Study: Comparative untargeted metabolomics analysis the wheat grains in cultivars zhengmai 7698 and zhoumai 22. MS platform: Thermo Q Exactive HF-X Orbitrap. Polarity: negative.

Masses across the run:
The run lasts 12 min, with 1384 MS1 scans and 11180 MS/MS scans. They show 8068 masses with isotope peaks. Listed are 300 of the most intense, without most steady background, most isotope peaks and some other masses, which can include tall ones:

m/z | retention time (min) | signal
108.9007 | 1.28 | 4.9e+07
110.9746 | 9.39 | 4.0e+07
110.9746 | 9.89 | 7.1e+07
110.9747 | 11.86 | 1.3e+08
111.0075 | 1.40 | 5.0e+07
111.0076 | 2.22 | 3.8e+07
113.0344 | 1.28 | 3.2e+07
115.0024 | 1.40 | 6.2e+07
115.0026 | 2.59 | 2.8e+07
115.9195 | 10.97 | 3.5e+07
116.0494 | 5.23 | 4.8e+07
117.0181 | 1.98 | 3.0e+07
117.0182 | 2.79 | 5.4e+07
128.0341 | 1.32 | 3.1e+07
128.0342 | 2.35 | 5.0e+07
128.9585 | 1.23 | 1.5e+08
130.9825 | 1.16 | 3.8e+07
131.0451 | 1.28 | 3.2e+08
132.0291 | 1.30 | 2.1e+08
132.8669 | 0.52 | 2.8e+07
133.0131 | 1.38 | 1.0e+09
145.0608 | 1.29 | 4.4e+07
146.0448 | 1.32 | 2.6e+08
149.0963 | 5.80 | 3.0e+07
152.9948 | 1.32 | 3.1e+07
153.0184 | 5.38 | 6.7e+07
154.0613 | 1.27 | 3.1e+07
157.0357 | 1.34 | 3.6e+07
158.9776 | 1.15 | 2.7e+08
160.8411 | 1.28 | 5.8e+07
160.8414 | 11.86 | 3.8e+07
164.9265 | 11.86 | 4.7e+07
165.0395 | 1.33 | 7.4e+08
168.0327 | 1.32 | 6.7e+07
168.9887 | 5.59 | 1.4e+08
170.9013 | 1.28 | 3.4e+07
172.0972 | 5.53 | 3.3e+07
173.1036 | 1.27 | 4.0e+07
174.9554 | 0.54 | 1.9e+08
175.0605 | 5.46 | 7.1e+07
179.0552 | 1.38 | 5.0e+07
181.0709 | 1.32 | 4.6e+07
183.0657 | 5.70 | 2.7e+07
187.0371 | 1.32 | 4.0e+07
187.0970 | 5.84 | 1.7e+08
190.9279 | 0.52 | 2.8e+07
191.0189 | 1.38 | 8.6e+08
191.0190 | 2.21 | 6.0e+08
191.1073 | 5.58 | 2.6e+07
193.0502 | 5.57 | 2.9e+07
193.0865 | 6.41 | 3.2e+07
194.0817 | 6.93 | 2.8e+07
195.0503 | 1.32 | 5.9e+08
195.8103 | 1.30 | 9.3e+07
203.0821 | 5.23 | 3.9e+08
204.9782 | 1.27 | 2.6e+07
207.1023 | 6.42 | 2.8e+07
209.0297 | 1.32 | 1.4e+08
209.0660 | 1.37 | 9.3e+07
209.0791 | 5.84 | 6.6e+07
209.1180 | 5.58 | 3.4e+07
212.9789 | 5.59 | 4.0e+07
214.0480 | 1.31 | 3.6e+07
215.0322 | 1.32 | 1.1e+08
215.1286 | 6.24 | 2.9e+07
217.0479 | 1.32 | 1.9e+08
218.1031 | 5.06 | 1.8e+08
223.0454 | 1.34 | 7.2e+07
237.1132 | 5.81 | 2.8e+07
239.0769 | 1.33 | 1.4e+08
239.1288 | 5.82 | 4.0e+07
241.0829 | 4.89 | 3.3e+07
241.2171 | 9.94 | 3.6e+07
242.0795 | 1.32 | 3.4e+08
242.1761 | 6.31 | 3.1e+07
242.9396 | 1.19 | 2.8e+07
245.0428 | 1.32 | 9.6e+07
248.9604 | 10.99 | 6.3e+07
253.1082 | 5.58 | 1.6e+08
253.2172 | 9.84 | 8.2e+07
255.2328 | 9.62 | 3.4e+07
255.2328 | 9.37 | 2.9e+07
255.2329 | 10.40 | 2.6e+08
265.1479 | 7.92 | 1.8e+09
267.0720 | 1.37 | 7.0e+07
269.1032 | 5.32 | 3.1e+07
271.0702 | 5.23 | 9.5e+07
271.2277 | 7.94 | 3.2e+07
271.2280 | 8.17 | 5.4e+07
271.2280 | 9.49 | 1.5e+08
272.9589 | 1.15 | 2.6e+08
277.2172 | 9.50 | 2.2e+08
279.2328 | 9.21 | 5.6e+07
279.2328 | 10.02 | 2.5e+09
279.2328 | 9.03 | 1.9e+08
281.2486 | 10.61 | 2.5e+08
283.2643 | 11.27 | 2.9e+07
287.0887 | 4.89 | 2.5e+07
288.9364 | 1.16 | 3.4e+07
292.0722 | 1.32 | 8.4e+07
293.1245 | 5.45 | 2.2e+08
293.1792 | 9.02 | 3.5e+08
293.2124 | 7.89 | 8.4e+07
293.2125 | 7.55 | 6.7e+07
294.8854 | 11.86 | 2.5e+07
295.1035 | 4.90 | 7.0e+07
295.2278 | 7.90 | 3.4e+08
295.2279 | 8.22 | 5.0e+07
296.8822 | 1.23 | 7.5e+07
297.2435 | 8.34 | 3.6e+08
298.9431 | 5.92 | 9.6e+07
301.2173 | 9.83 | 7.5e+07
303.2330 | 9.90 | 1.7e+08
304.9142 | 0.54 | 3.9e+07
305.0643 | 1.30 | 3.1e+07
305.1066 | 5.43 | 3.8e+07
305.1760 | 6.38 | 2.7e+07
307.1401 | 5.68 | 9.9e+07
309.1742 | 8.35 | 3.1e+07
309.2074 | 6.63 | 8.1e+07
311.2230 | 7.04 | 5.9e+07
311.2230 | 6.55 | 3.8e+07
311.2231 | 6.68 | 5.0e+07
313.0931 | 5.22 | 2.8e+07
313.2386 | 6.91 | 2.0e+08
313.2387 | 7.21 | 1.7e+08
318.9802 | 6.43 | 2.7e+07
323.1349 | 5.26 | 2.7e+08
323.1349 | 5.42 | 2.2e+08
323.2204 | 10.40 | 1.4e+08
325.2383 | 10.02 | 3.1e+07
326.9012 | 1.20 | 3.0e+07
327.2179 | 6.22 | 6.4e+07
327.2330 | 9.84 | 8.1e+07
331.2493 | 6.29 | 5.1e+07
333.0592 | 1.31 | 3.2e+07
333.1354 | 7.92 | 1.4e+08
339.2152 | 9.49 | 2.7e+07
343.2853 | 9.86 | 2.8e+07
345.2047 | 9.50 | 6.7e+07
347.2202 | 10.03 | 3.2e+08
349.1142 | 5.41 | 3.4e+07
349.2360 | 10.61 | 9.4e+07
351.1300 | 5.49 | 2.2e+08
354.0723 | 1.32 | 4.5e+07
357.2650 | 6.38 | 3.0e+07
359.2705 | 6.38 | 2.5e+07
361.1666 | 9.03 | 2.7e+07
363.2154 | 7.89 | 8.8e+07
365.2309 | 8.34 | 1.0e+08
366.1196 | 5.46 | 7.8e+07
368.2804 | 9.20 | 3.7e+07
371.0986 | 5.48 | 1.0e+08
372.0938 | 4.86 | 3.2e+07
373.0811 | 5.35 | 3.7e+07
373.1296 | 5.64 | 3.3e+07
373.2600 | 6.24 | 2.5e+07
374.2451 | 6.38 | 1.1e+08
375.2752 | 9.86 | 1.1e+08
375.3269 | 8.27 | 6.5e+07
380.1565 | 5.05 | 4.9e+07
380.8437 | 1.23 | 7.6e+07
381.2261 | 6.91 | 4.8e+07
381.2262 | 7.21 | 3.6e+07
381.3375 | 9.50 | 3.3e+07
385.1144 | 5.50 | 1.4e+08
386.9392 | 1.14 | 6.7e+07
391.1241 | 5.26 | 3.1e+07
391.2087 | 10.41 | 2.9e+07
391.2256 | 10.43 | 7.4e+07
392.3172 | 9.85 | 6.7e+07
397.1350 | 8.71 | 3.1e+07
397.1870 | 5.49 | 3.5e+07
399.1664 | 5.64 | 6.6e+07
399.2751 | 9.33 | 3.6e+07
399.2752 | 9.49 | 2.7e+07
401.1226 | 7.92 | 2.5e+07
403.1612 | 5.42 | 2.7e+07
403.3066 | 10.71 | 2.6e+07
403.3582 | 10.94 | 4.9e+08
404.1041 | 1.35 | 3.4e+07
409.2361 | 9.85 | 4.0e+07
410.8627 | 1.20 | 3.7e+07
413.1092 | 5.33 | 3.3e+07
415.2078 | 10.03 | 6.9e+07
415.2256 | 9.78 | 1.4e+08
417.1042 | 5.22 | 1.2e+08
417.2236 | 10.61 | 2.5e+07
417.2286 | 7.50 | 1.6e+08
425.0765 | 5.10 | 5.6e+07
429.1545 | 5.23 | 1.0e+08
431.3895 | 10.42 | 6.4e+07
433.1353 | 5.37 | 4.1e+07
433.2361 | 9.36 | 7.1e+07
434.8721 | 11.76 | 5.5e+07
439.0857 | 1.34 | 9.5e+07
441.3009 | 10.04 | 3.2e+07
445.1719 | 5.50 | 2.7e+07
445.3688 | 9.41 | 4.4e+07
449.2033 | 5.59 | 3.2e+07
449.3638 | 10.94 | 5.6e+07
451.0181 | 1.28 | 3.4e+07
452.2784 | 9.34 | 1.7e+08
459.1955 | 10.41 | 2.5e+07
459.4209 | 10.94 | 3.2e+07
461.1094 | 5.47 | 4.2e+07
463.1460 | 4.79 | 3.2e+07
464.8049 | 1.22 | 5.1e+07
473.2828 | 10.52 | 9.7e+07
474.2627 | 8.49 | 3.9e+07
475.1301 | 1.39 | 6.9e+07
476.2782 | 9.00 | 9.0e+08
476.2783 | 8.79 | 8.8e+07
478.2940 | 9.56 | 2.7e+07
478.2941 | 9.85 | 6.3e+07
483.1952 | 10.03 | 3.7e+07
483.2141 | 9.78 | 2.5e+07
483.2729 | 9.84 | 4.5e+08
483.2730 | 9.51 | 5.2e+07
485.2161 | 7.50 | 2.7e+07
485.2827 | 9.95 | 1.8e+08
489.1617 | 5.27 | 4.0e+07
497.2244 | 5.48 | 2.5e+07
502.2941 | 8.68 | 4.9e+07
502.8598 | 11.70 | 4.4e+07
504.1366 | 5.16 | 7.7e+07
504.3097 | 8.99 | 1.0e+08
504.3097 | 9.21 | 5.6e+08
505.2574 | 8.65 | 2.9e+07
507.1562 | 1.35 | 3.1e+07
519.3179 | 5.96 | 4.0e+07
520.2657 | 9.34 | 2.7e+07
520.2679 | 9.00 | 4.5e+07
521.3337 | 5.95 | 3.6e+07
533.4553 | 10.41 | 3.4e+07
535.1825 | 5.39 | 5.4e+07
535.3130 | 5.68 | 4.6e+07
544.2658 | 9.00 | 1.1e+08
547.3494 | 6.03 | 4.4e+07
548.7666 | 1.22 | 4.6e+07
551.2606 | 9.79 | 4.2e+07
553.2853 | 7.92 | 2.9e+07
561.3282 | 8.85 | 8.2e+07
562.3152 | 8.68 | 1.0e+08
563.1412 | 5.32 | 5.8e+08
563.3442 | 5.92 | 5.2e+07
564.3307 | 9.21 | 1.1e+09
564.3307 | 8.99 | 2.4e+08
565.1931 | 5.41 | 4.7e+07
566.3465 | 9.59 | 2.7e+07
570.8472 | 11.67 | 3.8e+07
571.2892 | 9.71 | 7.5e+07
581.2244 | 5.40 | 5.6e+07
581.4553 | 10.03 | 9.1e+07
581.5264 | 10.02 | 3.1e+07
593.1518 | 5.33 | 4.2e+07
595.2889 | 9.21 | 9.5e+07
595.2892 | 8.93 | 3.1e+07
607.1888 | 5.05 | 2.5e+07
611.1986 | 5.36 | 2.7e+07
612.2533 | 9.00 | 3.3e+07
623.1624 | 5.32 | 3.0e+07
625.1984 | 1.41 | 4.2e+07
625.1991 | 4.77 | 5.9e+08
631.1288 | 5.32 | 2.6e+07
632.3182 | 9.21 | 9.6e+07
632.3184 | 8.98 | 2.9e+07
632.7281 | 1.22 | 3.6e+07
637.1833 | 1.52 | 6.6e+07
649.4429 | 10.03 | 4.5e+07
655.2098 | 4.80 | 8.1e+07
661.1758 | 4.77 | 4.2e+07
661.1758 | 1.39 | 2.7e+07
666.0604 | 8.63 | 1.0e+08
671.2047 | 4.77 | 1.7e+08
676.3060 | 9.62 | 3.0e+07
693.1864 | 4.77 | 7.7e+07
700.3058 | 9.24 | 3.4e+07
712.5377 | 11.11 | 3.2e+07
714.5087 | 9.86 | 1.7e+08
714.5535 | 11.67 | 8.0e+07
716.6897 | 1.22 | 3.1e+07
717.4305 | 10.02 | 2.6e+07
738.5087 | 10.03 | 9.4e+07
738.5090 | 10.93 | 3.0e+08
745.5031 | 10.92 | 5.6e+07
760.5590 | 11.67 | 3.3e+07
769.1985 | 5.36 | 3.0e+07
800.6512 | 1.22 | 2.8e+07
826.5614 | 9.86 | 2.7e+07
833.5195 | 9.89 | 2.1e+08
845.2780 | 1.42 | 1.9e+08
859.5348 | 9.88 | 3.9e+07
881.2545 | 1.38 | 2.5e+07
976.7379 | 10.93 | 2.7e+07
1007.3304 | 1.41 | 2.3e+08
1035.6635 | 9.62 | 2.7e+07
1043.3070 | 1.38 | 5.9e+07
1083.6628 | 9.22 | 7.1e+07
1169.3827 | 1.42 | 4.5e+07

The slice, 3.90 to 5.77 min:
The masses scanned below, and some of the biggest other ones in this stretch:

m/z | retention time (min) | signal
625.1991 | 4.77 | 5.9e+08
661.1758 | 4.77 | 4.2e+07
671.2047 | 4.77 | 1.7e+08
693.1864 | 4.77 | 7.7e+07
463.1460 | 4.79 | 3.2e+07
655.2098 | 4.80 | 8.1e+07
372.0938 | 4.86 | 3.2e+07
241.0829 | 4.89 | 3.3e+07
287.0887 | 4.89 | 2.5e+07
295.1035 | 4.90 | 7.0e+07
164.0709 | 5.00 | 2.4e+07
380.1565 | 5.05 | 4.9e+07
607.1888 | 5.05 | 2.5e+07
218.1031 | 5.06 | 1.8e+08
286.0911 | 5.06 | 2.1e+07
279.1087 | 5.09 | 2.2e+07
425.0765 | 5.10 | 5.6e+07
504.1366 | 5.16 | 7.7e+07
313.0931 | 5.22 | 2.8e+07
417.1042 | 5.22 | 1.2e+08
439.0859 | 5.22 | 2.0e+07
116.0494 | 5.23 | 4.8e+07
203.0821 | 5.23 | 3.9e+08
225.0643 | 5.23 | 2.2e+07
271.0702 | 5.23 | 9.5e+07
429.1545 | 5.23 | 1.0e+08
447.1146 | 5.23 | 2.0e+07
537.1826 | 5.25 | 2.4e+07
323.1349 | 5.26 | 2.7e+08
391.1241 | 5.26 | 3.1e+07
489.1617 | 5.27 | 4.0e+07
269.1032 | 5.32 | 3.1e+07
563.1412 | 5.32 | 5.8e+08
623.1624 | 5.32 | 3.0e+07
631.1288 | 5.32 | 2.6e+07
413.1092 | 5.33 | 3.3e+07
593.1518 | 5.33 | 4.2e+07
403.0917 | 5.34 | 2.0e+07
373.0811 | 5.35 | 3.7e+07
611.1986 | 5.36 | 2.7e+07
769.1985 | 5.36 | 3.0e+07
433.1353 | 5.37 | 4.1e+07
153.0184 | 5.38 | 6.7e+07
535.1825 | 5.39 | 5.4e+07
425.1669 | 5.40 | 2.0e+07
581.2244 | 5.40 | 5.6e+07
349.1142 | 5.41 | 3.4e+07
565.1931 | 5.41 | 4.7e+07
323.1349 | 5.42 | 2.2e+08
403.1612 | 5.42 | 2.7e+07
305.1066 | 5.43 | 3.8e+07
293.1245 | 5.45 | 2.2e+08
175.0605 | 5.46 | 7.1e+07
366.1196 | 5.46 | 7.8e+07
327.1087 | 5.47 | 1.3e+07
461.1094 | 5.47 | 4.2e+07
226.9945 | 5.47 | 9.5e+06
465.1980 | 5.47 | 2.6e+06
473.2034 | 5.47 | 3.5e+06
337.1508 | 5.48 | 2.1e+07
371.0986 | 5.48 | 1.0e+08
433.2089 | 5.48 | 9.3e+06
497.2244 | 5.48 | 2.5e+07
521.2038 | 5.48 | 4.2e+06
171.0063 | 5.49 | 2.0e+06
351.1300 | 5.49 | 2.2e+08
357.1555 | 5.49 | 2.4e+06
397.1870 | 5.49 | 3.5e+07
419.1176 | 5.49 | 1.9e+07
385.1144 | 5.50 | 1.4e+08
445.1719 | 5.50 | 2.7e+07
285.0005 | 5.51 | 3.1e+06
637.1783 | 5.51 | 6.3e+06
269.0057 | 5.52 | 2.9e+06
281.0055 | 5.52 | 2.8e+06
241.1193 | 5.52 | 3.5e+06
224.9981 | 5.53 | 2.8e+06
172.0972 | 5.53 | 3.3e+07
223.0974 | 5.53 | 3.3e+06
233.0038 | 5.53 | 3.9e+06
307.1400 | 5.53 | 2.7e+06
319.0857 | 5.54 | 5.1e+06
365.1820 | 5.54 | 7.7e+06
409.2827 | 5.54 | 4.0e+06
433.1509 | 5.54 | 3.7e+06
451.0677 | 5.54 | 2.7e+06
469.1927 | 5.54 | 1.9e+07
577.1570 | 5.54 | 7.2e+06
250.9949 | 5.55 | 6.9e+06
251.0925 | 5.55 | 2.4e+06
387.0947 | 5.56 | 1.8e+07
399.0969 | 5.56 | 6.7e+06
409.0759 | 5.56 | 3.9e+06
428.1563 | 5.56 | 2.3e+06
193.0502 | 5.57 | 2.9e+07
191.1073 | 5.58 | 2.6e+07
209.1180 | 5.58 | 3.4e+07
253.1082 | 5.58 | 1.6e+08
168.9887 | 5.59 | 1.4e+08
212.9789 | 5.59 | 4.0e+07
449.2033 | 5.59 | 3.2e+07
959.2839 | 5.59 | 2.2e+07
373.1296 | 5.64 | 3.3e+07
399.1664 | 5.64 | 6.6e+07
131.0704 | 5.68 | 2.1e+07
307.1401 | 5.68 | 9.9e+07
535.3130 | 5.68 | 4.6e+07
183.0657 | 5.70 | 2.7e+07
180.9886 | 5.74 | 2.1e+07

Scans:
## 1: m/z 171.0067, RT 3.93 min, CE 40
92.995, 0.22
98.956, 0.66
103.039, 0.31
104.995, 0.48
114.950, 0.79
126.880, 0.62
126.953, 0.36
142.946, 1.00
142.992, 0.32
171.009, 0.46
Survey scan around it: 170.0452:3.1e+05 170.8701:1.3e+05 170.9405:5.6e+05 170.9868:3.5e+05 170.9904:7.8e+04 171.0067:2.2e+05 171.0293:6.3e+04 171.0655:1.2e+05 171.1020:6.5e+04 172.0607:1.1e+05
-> Formula: undetermined. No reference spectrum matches. The spectrum may be mixed.

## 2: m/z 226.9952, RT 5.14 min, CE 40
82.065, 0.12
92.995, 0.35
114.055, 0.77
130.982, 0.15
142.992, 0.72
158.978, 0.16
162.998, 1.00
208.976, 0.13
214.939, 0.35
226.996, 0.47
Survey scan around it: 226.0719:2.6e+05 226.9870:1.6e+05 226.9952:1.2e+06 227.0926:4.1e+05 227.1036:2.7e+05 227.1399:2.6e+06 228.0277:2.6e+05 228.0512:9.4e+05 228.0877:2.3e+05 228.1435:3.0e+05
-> Ion formula C5H2F7O2-; adduct and structure open. (p = 0.97).
Fragment ions: 162.998 C4HF6- loss of CHFO2; 142.992 C4F5- loss of CH2F2O2; 92.995 C3F3-

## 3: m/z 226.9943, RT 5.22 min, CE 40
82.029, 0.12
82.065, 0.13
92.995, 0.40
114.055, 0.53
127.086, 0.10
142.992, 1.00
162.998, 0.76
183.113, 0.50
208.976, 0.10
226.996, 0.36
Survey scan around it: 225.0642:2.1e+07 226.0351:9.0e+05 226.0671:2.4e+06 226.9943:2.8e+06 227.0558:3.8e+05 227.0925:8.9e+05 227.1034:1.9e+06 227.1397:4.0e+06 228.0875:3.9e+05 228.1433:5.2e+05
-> Ion formula C5H2F7O2-; adduct and structure open. (p = 0.97).
Fragment ions: 226.996 C5H2F7O2- precursor; 162.998 C4HF6- loss of CHFO2; 142.992 C4F5- loss of CH2F2O2; 92.995 C3F3-

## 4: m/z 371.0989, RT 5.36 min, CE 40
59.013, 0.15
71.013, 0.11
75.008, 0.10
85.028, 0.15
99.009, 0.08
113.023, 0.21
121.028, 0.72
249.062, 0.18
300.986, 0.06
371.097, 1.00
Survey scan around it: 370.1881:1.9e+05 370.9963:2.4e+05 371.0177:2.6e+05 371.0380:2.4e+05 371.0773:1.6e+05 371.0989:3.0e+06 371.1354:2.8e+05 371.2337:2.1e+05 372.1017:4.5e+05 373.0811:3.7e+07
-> Ion formula C16H19O10-; adduct and structure open. (p = 1.00). Class: Organooxygen compounds.
Fragment ions: 371.097 C16H19O10- precursor; 121.028 C7H5O2-; 113.023 C5H5O3-; 99.009 C4H3O3-; 85.028 C4H5O2-; 75.008 C2H3O3-; 71.013 C3H3O2-; 59.013 C2H3O2-

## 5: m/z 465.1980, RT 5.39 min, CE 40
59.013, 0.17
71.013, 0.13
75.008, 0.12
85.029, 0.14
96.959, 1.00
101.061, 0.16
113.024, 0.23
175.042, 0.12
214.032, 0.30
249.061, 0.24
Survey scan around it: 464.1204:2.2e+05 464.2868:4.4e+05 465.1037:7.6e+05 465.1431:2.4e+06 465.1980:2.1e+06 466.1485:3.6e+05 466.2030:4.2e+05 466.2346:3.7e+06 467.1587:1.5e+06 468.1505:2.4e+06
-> Ion formula probably C20H33O12-. (p = 0.81) The spectrum may be mixed.
Fragment ions: 249.061 C9H13O8-; 113.024 C5H5O3-; 101.061 C5H9O2-; 85.029 C4H5O2-; 75.008 C2H3O3-; 71.013 C3H3O2-; 59.013 C2H3O2-

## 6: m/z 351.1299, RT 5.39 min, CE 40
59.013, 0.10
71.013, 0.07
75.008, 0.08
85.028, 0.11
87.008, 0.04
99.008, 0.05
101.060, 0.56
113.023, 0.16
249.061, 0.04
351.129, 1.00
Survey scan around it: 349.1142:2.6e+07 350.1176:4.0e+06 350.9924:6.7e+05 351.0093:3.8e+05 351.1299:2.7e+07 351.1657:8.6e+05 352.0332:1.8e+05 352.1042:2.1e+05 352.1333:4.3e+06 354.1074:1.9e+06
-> C14H23O10-; most likely C14H24O10 as [M-H]-. No structure assigned. (p = 0.99).
Fragment ions: 351.129 C14H23O10- precursor; 113.023 C5H5O3-; 101.060 C5H9O2-; 99.008 C4H3O3-; 87.008 C3H3O3-; 85.028 C4H5O2-; 75.008 C2H3O3-; 71.013 C3H3O2-; 59.013 C2H3O2-

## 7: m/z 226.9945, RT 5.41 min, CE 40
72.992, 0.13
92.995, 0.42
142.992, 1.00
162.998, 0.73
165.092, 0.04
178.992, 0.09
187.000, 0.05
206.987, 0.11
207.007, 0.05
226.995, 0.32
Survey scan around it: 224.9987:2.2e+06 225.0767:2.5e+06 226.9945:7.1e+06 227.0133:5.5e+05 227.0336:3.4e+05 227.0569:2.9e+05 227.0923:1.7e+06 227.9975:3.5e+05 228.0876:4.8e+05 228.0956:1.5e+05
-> Ion formula C5H2F7O2-; adduct and structure open. (p = 0.97).
Fragment ions: 226.995 C5H2F7O2- precursor; 206.987 C5HF6O2- loss of HF; 178.992 C4HF6O- loss of CHFO; 162.998 C4HF6- loss of CHFO2; 142.992 C4F5- loss of CH2F2O2; 92.995 C3F3-

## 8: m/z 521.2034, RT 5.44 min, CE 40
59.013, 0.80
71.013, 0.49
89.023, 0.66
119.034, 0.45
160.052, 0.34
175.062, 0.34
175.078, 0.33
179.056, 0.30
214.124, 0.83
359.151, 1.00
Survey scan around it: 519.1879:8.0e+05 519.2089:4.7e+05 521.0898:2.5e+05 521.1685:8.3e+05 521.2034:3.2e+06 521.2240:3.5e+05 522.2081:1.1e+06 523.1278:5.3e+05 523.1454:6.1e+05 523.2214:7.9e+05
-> C26H33O11-; most likely C26H34O11 as [M-H]-. No structure assigned. (p = 0.95).
Fragment ions: 179.056 C6H11O6-; 160.052 C10H8O2-•; 119.034 C4H7O4-; 89.023 C3H5O3-; 71.013 C3H3O2-; 59.013 C2H3O2-

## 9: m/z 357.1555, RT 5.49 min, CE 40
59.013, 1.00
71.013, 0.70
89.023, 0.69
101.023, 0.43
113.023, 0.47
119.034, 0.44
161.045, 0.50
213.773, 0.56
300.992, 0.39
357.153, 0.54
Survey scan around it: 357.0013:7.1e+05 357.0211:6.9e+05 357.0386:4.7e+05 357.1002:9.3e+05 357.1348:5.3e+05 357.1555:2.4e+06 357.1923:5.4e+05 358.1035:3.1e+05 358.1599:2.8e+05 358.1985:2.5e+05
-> Ion formula probably C17H25O8-. (p = 0.84) The spectrum may be mixed.
Fragment ions: 357.153 C17H25O8- precursor; 161.045 C6H9O5-; 119.034 C4H7O4-; 113.023 C5H5O3-; 101.023 C4H5O3-; 89.023 C3H5O3-; 71.013 C3H3O2-; 59.013 C2H3O2-

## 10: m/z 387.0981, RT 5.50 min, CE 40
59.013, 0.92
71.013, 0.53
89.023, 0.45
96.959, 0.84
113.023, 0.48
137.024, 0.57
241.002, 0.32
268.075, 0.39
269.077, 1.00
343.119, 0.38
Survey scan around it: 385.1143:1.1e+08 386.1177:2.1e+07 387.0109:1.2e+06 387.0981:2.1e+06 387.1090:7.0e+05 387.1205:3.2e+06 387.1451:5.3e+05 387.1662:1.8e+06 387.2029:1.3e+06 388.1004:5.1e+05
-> Tentative formulas, best first: C14H19N4O7S- 0.29. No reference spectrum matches. The spectrum may be mixed.

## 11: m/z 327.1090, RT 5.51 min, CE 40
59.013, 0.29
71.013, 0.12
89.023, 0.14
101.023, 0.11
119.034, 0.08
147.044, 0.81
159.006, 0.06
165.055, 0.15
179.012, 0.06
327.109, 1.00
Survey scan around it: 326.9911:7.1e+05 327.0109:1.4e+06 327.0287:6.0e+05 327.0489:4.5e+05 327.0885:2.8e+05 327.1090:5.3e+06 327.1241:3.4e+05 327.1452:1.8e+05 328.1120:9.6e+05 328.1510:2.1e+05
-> Mass differences fit C6H10O5 to 165.055, C6H12O6 to 147.044. Formula: undetermined. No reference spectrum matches.

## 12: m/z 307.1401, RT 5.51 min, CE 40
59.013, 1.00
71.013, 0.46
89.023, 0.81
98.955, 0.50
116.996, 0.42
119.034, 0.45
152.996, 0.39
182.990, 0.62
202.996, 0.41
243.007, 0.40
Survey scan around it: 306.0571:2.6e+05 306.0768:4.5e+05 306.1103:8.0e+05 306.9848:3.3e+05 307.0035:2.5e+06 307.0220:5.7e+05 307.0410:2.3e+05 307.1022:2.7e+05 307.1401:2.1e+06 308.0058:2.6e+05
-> Ion formula C13H23O8-; adduct and structure open. Much of the strong signal is not assigned to this ion. The spectrum may be mixed.

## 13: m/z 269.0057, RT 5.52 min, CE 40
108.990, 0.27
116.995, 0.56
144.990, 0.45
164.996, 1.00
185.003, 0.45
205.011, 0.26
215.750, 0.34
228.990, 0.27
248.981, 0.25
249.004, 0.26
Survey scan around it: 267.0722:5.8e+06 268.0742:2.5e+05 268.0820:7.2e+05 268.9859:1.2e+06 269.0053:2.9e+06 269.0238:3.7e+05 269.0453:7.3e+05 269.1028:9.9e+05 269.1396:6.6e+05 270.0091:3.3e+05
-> Ion formula probably C7H4F7O3-. (p = 0.89) The spectrum may be mixed.
Fragment ions: 185.003 C3H3F6O2- loss of C4HFO; 116.995 C5F3-; 108.990 C3F3O-

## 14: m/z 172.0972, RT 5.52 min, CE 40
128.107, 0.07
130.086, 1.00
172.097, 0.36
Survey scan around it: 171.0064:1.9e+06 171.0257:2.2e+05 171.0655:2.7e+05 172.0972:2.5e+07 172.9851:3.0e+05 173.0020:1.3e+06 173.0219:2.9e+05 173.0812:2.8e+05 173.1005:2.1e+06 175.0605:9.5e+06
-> [M-H]- of C8H15NO3; a weak lead is N-acetyl-l-leucine, CC(=O)NC(CC(C)C)C(=O)O or something close to it. (p = 0.52).
Fragment ions: 172.097 C8H14NO3- precursor; 130.086 C6H12NO2- loss of C2H2O; 128.107 C7H14NO- loss of CO2

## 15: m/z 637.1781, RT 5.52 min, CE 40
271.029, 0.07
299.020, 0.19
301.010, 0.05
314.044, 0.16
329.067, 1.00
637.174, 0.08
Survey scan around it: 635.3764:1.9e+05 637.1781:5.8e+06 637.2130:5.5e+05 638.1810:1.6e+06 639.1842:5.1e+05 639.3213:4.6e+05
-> Ion formula C29H33O16-; adduct and structure open. This ion alone may not settle the call.

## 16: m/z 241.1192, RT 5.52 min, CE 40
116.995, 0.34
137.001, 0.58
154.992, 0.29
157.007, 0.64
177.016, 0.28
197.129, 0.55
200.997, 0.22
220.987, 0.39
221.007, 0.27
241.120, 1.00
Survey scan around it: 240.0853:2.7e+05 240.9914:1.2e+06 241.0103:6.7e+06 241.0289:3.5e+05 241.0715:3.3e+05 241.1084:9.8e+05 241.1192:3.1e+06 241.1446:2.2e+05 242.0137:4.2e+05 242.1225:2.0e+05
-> Formula: undetermined. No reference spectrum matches. The spectrum may be mixed.

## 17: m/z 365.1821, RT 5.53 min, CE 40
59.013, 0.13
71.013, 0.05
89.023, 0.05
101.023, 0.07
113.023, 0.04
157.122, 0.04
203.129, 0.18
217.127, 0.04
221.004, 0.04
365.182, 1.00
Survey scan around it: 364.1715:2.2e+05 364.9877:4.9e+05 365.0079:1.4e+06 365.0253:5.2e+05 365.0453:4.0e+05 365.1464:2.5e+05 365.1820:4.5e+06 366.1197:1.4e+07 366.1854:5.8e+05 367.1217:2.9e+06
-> Mass differences fit C6H10O5 to 203.129. Formula: undetermined. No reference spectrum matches.

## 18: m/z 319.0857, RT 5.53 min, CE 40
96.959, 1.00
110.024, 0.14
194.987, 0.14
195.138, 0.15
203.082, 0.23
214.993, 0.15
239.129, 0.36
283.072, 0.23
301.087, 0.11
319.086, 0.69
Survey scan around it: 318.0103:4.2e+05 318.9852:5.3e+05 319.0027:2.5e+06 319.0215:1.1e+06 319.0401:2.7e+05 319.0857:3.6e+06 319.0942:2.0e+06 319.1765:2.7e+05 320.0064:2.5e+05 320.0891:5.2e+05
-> Formula: undetermined. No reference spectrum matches. The spectrum may be mixed.

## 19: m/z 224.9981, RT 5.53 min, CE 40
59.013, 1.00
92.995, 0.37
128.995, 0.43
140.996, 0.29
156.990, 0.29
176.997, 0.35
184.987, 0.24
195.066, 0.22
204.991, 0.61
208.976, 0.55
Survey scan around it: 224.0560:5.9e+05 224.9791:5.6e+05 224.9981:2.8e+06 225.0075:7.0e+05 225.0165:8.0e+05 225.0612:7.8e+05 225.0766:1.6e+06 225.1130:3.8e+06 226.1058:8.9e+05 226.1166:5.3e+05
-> Mass differences fit HF to 204.991. Formula: undetermined. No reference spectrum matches. The spectrum may be mixed.

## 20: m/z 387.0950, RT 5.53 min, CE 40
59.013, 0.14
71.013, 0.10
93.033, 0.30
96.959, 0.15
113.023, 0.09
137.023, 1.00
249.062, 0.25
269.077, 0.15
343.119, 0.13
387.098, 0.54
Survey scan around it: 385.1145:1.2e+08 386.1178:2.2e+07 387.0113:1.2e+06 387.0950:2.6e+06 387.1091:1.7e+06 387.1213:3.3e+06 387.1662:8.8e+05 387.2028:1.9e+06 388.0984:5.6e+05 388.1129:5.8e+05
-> Tentative formulas, best first: C17H15N4O7- 0.33. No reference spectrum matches. The spectrum may be mixed.

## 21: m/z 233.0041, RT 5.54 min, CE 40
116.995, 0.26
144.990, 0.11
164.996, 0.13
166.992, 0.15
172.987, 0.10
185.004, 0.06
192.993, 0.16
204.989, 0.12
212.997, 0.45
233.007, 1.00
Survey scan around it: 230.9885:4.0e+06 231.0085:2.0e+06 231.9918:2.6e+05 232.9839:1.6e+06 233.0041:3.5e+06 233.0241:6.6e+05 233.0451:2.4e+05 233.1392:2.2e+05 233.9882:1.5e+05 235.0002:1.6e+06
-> Mass differences fit HF to 212.997. Formula: undetermined. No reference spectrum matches.

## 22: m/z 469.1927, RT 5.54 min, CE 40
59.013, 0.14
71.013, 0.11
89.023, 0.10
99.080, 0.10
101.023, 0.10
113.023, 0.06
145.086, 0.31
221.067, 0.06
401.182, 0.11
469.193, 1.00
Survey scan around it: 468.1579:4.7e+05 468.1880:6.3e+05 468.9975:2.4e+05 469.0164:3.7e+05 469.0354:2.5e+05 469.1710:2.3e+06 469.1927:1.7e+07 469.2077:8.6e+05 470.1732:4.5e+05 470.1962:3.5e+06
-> Mass differences fit C12H20O10 to 145.086. Formula: undetermined. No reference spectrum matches.

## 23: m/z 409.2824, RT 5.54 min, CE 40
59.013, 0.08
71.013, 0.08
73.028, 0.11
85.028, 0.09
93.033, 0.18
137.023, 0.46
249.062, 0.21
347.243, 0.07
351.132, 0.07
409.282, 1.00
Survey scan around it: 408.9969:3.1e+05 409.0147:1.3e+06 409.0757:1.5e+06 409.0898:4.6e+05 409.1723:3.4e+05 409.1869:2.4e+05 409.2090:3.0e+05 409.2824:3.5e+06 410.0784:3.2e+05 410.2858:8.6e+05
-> Formula: undetermined. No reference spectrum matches. The spectrum may be mixed.

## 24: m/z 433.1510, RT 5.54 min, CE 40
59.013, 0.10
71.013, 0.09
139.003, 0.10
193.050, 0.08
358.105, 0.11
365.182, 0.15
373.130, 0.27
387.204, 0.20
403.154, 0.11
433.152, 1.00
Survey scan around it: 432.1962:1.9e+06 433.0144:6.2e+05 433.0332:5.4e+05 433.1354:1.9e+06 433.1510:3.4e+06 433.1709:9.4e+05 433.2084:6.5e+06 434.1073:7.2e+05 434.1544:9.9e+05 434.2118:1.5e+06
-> Formula: undetermined. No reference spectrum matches. The spectrum may be mixed.

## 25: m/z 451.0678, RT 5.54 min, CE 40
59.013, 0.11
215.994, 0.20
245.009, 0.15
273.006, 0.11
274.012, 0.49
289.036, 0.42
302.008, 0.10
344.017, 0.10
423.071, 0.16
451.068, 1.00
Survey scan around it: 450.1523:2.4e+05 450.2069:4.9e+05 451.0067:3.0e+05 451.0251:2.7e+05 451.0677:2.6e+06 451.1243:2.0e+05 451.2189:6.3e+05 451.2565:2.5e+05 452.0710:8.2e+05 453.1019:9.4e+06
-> Mass differences fit CO to 423.071. Formula: undetermined. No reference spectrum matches.

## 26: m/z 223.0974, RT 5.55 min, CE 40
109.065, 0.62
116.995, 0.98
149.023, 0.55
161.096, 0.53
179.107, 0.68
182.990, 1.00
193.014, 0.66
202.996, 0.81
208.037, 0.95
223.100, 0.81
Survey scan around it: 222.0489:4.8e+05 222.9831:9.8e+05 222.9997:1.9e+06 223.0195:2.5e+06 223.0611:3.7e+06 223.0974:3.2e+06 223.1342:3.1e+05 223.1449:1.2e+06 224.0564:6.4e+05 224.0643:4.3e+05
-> Mass differences fit CO2 to 179.107. Formula: undetermined. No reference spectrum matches. The spectrum may be mixed.

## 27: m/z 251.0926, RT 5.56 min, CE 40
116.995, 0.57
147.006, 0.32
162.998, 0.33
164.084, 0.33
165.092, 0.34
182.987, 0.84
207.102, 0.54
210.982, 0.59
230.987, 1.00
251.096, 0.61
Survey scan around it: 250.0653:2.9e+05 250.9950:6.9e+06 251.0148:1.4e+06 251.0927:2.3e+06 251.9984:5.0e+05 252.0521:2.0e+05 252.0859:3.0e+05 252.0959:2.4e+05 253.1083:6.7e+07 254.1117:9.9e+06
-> Ion formula probably C13H15O5-. The spectrum may be mixed.

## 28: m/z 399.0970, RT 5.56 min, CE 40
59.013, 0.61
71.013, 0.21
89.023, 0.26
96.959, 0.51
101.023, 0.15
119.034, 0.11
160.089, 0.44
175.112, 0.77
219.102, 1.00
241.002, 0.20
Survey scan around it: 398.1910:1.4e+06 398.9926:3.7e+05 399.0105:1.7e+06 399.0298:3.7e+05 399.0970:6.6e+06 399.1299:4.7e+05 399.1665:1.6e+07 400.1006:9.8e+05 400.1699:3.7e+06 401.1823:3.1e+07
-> Formula: undetermined. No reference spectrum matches. The spectrum may be mixed.

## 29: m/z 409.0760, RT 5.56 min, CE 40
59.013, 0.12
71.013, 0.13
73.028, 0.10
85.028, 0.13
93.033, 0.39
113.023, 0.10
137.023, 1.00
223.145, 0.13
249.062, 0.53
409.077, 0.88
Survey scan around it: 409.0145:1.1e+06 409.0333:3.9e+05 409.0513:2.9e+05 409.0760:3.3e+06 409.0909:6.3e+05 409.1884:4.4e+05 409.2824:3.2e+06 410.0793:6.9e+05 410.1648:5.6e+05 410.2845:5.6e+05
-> Formula: undetermined. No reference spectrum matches. The spectrum may be mixed.

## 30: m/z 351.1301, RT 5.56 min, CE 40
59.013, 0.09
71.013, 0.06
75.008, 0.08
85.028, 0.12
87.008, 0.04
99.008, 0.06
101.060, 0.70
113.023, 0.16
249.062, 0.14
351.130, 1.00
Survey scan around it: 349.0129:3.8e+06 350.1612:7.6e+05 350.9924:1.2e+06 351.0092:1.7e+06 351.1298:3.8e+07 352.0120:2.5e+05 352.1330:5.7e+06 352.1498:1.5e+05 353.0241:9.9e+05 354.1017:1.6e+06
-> Tentative formulas, best first: C15H19N4O6- 0.21. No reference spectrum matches.

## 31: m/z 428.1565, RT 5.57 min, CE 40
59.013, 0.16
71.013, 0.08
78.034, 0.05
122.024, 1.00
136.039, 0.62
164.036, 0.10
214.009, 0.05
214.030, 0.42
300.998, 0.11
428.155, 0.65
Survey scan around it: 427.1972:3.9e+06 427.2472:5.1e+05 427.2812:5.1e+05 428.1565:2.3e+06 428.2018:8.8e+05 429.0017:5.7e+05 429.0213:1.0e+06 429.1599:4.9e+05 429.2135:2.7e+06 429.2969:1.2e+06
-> Ion formula probably C19H26NO10-. (p = 0.78).
Fragment ions: 428.155 C19H26NO10- precursor; 136.039 C7H6NO2-; 122.024 C6H4NO2-; 78.034 C5H4N-; 71.013 C3H3O2-; 59.013 C2H3O2-

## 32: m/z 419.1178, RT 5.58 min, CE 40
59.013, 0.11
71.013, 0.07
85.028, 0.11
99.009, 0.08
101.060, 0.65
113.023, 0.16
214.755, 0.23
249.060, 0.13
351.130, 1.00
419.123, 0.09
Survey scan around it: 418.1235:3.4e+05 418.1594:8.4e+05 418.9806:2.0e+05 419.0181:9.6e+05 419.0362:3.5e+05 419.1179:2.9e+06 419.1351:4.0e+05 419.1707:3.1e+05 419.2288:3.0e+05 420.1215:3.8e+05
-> Elutes with scan 6, and the two masses fit one molecule, C14H24O10, as [M-H]- there and [M-H+HCOONa]- here. The ion is then C15H24NaO12-.

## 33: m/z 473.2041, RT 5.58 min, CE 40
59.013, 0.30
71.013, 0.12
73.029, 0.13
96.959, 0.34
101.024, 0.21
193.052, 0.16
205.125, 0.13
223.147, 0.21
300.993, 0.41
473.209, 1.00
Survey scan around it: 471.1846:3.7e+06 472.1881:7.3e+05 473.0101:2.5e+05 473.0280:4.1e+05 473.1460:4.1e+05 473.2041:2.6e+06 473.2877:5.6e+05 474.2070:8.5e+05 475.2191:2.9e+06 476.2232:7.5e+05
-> Formula: undetermined. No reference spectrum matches.

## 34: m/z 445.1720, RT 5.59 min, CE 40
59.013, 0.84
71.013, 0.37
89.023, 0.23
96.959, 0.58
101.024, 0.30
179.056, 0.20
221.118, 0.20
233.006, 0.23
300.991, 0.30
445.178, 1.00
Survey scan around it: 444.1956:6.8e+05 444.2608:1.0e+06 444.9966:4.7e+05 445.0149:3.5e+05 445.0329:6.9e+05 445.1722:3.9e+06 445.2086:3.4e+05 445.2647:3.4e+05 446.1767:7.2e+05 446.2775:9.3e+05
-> Formula: undetermined. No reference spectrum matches.

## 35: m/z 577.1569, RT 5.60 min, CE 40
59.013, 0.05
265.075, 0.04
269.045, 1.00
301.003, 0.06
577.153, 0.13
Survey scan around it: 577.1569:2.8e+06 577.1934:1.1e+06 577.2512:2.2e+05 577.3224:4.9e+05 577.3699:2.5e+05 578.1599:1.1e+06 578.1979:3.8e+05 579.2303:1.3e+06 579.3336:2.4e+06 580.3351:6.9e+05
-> Ion formula C27H29O14-; adduct and structure open. A better scan would help confirm this.

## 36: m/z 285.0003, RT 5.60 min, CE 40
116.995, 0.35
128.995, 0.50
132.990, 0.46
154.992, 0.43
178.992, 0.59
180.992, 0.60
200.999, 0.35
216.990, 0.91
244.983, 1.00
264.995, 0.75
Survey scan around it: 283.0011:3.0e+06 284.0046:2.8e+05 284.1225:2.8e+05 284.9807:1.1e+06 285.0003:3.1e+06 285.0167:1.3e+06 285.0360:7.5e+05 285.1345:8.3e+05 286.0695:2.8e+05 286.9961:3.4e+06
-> Formula: undetermined. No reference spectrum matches. The spectrum may be mixed.

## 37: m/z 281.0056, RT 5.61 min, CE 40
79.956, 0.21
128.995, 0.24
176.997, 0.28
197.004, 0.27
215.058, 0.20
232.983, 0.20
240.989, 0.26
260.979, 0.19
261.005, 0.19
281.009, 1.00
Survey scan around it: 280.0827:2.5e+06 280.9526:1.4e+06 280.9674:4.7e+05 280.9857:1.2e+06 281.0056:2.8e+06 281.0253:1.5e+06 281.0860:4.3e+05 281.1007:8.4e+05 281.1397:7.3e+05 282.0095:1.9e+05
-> Formula: undetermined. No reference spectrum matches. The spectrum may be mixed.

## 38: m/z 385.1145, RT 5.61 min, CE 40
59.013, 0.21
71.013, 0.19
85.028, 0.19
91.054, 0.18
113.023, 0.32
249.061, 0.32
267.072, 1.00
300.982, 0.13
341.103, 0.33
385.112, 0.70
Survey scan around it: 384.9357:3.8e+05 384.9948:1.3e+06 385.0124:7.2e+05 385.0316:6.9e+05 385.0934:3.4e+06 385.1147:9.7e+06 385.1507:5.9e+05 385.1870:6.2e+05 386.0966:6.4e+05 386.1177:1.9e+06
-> C17H21O10-; most likely C17H22O10 as [M-H]-. No structure assigned.

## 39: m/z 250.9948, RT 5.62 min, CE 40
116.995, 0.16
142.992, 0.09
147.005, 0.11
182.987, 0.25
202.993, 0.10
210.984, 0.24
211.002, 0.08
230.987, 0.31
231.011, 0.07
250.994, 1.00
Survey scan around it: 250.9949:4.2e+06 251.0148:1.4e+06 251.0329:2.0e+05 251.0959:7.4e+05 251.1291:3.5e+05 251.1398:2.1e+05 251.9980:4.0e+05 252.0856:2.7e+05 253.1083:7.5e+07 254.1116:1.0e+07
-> Ion formula probably C7H2F7O2-. A better scan would help confirm this.

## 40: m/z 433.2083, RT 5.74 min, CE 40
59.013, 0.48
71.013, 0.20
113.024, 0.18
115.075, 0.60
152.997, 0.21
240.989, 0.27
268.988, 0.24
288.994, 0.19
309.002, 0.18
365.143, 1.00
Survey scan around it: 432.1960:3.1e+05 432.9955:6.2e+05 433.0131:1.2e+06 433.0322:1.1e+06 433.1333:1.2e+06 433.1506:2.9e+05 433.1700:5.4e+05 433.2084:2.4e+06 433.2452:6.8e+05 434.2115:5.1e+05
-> Ion formula probably C20H33O10-. (p = 0.72) The spectrum may be mixed.
Fragment ions: 365.143 C15H25O10- loss of C5H8; 115.075 C6H11O2-; 113.024 C5H5O3-; 71.013 C3H3O2-; 59.013 C2H3O2-

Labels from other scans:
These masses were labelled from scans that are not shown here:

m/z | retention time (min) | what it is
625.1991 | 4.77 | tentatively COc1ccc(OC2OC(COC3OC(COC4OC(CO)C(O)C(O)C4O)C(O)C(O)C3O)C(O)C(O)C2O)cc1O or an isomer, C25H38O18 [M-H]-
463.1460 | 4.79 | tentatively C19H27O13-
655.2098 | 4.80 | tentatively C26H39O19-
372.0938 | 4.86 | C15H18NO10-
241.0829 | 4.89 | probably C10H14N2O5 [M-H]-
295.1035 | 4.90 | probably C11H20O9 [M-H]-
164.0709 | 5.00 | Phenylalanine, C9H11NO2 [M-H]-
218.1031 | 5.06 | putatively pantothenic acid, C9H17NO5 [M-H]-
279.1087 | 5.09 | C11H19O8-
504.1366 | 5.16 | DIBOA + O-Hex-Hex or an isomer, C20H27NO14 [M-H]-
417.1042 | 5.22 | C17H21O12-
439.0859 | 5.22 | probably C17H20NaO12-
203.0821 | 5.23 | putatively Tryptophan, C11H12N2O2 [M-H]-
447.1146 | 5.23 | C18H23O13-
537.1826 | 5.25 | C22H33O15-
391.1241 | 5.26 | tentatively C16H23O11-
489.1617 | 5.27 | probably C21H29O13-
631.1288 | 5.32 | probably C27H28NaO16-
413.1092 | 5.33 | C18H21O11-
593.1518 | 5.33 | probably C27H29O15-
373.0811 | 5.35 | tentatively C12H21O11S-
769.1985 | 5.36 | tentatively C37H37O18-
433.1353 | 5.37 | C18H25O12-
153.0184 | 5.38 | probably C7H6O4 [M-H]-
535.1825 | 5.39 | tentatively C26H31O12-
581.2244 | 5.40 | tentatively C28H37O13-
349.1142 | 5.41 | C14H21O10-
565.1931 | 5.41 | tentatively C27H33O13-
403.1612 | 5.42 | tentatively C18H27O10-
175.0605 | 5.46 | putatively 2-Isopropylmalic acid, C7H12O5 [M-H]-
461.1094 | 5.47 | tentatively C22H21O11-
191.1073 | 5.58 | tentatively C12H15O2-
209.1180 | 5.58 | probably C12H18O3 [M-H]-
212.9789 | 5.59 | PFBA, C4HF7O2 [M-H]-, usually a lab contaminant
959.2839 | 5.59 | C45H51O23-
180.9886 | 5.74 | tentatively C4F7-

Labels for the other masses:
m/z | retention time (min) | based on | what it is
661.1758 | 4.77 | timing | probably [M+Cl]- of the molecule that gives 625.1991 (C25H38O18)
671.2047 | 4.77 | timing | probably [M+HCOO]- of the molecule that gives 625.1991 (C25H38O18)
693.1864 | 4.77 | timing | probably [M-H+HCOONa]- of the molecule that gives 625.1991 (C25H38O18)
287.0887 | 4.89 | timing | probably [M+HCOO]- of the molecule that gives 241.0829 (C10H14N2O5)
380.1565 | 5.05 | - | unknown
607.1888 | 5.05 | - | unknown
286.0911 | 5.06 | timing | probably [M-H+HCOONa]- of the molecule that gives 218.1031 (putatively pantothenic acid)
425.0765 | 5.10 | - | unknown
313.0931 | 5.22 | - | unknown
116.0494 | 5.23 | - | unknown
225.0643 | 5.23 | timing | probably [M+Na-2H]- of the molecule that gives 203.0821 (putatively Tryptophan)
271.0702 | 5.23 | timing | probably [M-H+HCOONa]- of the molecule that gives 203.0821 (putatively Tryptophan)
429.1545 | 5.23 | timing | probably [2M+Na-2H]- of the molecule that gives 203.0821 (putatively Tryptophan)
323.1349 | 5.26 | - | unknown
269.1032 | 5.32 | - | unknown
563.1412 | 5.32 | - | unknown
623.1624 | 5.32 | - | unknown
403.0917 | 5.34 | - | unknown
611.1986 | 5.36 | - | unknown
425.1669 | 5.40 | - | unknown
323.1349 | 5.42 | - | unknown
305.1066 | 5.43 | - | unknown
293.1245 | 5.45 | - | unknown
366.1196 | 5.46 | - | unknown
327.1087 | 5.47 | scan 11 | unknown
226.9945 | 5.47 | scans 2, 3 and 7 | C5H2F7O2-
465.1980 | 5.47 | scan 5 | tentatively C20H33O12- (the spectrum may be mixed)
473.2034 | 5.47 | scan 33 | unknown
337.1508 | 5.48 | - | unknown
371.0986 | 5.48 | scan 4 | C16H19O10-
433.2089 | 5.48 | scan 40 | tentatively C20H33O10- (the spectrum may be mixed)
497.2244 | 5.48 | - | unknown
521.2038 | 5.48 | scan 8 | probably C26H34O11 [M-H]-
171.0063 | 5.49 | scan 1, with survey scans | probably an isotope peak of 169.0072
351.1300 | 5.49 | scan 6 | probably C14H24O10 [M-H]-
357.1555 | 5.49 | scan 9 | tentatively C17H25O8- (the spectrum may be mixed)
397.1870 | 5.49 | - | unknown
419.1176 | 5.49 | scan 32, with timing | probably [M-H+HCOONa]- of the molecule that gives 351.1300 (C14H24O10)
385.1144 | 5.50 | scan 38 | probably C17H22O10 [M-H]-
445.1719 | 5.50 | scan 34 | unknown
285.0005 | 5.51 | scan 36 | unknown
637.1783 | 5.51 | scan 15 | probably C29H33O16-
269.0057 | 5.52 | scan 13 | tentatively C7H4F7O3- (the spectrum may be mixed)
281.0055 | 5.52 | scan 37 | unknown
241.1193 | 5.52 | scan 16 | unknown
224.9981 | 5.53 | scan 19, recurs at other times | unknown (perhaps background, or a peak's tail)
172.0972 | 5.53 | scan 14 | tentatively N-acetyl-l-leucine or an isomer, C8H15NO3 [M-H]-
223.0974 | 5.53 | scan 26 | unknown
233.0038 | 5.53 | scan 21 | unknown
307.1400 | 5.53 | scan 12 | probably C13H23O8- (the spectrum may be mixed)
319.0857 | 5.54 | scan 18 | unknown
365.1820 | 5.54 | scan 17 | unknown
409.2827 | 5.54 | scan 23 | unknown
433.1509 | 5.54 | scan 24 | unknown
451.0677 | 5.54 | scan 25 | unknown
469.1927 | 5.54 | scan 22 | unknown
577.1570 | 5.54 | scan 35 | probably C27H29O14-
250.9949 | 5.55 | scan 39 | tentatively C7H2F7O2-
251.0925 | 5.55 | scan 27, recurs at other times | tentatively C13H15O5- (the spectrum may be mixed) (perhaps background, or a peak's tail)
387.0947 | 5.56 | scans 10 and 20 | unknown
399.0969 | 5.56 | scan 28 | unknown
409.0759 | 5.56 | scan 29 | unknown
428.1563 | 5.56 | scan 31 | tentatively C19H26NO10-
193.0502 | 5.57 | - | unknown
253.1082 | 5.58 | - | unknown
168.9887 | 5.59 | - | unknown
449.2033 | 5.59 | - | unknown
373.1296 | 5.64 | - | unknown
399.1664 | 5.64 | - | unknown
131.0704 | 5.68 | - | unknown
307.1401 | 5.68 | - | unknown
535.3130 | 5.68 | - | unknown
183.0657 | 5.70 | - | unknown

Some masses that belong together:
- At 4.77 min, 4 masses probably come from one molecule, tentatively COc1ccc(OC2OC(COC3OC(COC4OC(CO)C(O)C(O)C4O)C(O)C(O)C3O)C(O)C(O)C2O)cc1O or an isomer (C25H38O18): 625.1991 [M-H]-, 671.2047 [M+HCOO]-, 661.1758 [M+Cl]- and 693.1864 [M-H+HCOONa]-.
- At 4.89 min, 2 masses probably come from one molecule, C10H14N2O5: 241.0829 [M-H]- and 287.0887 [M+HCOO]-.
- At 5.06 min, 2 masses probably come from one molecule, putatively pantothenic acid (C9H17NO5): 218.1031 [M-H]- and 286.0911 [M-H+HCOONa]-.
- At 5.23 min, 4 masses probably come from one molecule, putatively Tryptophan (C11H12N2O2): 203.0821 [M-H]-, 225.0643 [M+Na-2H]-, 271.0702 [M-H+HCOONa]- and 429.1545 [2M+Na-2H]-.
- At 5.49 min, 2 masses probably come from one molecule, C14H24O10: 351.1300 [M-H]- and 419.1176 [M-H+HCOONa]-.